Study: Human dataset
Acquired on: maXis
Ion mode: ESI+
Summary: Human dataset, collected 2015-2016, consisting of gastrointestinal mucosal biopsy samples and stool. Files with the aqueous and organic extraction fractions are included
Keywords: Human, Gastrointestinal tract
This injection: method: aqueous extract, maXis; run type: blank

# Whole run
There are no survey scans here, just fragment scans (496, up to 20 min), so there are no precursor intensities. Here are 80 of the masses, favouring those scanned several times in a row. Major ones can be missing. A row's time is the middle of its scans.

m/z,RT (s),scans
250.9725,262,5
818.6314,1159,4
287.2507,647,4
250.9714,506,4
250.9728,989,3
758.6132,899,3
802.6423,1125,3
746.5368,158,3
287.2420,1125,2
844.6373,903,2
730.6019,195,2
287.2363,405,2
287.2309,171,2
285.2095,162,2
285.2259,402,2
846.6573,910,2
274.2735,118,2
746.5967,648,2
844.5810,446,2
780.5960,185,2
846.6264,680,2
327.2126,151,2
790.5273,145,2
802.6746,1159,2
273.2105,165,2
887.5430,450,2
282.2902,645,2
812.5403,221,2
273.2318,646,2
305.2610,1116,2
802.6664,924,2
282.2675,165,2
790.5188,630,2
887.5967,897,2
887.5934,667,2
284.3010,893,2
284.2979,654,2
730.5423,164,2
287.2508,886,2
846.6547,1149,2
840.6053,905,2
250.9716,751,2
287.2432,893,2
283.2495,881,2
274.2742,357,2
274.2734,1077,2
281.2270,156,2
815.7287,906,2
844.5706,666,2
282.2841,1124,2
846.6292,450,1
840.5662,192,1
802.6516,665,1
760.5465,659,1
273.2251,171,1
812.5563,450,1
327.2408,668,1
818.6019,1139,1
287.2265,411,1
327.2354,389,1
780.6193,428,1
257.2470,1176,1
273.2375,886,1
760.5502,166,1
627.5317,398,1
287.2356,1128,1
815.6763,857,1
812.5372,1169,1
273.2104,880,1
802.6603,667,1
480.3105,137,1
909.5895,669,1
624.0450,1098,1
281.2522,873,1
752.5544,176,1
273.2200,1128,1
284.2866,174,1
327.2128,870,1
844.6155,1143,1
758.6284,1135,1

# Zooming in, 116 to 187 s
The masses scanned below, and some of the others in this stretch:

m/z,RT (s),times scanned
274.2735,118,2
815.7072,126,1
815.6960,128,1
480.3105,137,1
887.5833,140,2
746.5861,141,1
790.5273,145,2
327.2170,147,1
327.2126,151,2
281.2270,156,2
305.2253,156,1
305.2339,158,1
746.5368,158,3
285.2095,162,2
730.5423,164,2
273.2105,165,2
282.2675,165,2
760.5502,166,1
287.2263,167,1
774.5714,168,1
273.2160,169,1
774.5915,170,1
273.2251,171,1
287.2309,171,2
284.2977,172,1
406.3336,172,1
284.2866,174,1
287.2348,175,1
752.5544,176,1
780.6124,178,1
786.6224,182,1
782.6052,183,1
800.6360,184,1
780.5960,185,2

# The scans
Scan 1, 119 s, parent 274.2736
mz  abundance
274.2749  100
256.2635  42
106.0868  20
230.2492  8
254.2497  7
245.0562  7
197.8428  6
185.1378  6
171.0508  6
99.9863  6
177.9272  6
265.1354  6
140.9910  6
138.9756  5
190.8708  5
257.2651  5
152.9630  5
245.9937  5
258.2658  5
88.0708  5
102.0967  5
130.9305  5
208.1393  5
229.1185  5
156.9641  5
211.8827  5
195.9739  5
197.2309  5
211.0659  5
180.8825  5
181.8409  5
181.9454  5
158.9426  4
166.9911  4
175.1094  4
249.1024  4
The ion is C16H36NO2+.

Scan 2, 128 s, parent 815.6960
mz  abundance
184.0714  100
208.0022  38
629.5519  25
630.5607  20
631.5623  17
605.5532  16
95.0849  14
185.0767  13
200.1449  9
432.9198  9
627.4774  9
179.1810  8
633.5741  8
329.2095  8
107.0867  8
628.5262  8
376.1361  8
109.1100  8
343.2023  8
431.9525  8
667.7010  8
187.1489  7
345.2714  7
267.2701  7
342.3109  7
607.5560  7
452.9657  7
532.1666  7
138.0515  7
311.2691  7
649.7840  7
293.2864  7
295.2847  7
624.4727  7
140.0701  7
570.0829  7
Level 3: SM 42:1;O2 | C47H95N2O6P | [M+H]+.
Peak formulas, by exact mass:
  95.0849 = C7H11+
  140.0701 = C7H10NO2+
  184.0714 = C5H15NO4P+
  187.1489 = C14H19+
  311.2691 = C18H35N2O2+

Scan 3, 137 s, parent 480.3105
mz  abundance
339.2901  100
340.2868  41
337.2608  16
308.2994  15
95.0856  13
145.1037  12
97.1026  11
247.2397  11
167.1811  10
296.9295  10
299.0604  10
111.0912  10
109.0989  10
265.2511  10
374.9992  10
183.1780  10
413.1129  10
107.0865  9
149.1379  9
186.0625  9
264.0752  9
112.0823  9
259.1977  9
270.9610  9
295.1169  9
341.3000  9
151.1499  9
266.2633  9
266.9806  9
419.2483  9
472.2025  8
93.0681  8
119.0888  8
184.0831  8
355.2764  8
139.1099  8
A weak lead: LPE 18:1, C23H46NO7P, [M+H]+.
Peak formulas, by exact mass:
  95.0856 = C7H11+
  107.0865 = C8H11+
  247.2397 = C18H31+
  265.2511 = C18H33O+
  339.2901 = C21H39O3+ (C2H8NO4P lost)

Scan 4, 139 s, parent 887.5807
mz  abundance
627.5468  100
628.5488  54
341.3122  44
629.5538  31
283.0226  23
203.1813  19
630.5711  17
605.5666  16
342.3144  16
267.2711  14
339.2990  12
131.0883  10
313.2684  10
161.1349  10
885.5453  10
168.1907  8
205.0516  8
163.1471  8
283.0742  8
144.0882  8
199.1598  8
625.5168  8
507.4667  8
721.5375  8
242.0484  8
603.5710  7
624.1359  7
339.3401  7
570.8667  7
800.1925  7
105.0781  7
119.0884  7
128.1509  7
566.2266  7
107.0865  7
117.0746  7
Low-mass fragments fit 107.0865 C8H11+.

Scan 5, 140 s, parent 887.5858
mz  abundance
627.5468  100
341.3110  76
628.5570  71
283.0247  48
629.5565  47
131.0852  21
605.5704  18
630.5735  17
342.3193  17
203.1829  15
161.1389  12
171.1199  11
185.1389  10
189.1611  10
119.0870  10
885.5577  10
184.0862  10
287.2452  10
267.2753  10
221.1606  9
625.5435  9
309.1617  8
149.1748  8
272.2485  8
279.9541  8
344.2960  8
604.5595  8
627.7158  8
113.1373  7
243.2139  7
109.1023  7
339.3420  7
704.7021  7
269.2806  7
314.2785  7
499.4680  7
Low-mass fragments fit 161.1389 C6H17N4O+, 131.0852 C10H11+.

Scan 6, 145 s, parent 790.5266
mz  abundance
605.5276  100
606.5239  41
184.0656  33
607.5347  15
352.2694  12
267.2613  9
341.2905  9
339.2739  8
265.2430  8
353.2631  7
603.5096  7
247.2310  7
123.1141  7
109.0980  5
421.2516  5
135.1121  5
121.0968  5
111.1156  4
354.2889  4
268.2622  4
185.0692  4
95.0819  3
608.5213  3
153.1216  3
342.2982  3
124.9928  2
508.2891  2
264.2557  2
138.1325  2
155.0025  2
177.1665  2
Ion C41H77NO11P+, likely [M+H]+ of C41H76NO11P; structure open.
Peak formulas, by exact mass:
  111.1156 = C8H15+
  352.2694 = C17H38NO6+
  603.5096 = C35H72O5P+ (C6H5NO6 lost)
  605.5276 = C35H74O5P+ (C6H3NO6 lost)

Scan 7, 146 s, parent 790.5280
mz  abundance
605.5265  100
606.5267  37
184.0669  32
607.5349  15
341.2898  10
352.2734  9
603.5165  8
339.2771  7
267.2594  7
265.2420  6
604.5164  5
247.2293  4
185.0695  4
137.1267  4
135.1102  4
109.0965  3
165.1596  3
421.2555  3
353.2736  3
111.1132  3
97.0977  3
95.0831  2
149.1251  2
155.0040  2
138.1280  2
Ion C41H77NO11P+, likely [M+H]+ of C41H76NO11P; structure open.
Peak formulas, by exact mass:
  603.5165 = C35H71O7+ (C6H6NO4P lost)
  605.5265 = C35H74O5P+ (C6H3NO6 lost)
  606.5267 = C34H72NO7+ (C7H5O4P lost)

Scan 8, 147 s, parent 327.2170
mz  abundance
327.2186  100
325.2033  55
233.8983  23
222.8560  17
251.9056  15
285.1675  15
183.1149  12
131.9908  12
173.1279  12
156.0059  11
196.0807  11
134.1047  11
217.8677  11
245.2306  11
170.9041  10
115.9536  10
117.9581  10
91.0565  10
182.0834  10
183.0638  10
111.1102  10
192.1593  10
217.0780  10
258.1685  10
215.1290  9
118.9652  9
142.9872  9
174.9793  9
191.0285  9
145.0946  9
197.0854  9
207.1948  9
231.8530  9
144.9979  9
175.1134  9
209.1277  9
Ion formula probably C18H31O5+. This spectrum alone may not be enough to confirm it.

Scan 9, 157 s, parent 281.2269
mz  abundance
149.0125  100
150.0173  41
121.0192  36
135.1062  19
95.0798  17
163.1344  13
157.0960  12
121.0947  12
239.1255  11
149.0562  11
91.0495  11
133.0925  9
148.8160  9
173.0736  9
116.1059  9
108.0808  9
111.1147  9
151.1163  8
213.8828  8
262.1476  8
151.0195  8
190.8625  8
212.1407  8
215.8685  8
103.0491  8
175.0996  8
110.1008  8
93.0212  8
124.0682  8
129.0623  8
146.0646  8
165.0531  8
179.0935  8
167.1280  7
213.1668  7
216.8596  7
Not annotated.

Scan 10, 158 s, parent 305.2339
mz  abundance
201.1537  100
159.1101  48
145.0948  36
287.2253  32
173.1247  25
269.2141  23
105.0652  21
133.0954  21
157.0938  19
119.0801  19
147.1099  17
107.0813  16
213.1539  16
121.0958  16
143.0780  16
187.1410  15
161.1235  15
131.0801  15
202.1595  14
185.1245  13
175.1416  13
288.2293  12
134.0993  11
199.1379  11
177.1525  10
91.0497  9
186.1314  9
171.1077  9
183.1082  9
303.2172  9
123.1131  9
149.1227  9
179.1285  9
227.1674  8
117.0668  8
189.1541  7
Mass differences fit 2 H2O to 269.2141.

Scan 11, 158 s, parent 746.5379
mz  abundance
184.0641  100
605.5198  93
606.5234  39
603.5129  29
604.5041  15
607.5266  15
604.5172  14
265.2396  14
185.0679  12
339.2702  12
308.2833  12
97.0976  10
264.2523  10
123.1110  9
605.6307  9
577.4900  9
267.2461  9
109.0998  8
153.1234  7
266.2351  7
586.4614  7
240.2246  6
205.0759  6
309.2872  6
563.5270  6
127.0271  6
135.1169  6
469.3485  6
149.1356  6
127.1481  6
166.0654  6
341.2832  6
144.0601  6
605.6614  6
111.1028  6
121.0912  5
Mass differences fit C2H8NO4P to 605.5198. Low-mass fragments fit 135.1169 C10H15+, 127.1481 C9H19+.

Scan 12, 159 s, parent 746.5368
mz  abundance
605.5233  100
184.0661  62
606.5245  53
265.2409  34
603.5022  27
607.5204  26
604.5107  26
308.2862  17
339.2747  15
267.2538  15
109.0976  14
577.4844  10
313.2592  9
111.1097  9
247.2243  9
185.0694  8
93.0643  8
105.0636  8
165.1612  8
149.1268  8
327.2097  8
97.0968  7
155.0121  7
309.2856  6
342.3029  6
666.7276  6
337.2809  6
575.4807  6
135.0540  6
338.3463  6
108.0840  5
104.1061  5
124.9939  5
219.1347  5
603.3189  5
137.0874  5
Low-mass fragments fit 149.1268 C6H17N2O2+, 104.1061 C5H14NO+.

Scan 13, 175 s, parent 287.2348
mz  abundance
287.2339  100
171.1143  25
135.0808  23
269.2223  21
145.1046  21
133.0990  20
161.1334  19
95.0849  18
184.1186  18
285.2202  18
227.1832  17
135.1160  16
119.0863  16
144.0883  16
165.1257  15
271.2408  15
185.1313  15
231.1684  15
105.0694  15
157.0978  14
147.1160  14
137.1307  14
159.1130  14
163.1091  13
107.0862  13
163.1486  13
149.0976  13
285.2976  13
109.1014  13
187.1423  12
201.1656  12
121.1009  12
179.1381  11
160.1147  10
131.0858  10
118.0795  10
The ion is C20H31O+.

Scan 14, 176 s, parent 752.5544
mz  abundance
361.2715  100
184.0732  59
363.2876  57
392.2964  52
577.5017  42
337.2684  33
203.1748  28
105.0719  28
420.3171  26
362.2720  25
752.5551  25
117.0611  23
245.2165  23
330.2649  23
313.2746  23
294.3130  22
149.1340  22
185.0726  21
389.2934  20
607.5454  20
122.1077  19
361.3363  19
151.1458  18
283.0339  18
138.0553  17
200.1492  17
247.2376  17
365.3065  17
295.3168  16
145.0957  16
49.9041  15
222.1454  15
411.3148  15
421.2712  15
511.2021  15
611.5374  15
Ion formula probably C43H79NO7P+.
Peak formulas, by exact mass:
  138.0553 = C7H8NO2+
  184.0732 = C5H15NO4P+
  283.0339 = C12H12O6P+
  294.3130 = C20H40N+
  313.2746 = C19H37O3+
  330.2649 = C18H36NO4+
  361.2715 = C23H37O3+
  363.2876 = C23H39O3+
  421.2712 = C21H42O6P+
  611.5374 = C41H71O3+ (C2H8NO4P lost)
  752.5551 = precursor

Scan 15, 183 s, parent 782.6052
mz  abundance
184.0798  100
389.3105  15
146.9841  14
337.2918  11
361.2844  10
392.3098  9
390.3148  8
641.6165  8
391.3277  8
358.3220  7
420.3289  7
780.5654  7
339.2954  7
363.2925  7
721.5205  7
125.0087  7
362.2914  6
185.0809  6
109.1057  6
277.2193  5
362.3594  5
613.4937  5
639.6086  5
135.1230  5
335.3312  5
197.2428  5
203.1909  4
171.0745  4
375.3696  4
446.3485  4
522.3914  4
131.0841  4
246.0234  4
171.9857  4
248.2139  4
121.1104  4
Ion formula probably C45H85NO7P+.

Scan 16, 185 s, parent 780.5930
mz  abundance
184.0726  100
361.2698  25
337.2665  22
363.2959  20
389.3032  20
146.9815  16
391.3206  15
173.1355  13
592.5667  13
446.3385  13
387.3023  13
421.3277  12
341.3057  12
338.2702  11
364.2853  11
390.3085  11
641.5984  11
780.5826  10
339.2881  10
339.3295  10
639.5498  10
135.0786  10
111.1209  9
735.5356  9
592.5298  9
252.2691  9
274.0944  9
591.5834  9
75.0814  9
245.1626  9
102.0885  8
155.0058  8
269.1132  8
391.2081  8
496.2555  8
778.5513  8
Low-mass fragments fit 75.0814 C4H11O+.

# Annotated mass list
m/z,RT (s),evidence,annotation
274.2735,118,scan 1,probably C16H36NO2+
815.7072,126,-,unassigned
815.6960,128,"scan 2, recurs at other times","SM 42:1;O2, C47H95N2O6P [M+H]+ (perhaps background, or a peak's tail)"
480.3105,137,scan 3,"tentatively LPE 18:1, C23H46NO7P [M+H]+"
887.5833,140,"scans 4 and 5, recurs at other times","unassigned (perhaps background, or a peak's tail)"
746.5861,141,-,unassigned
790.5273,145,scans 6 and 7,probably C41H76NO11P [M+H]+
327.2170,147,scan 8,tentatively C18H31O5+
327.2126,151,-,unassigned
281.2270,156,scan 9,unassigned
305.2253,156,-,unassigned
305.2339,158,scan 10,unassigned
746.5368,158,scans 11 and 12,unassigned
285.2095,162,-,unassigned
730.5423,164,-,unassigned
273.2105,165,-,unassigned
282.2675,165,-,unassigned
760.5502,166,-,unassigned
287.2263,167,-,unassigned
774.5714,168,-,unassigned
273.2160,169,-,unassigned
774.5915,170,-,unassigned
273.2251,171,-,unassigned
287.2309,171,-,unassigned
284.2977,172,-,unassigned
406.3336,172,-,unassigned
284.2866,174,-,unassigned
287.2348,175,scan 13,probably C20H31O+
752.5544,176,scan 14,tentatively C43H79NO7P+
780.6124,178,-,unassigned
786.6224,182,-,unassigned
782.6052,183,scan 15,tentatively C45H85NO7P+
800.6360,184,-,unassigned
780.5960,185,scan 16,unassigned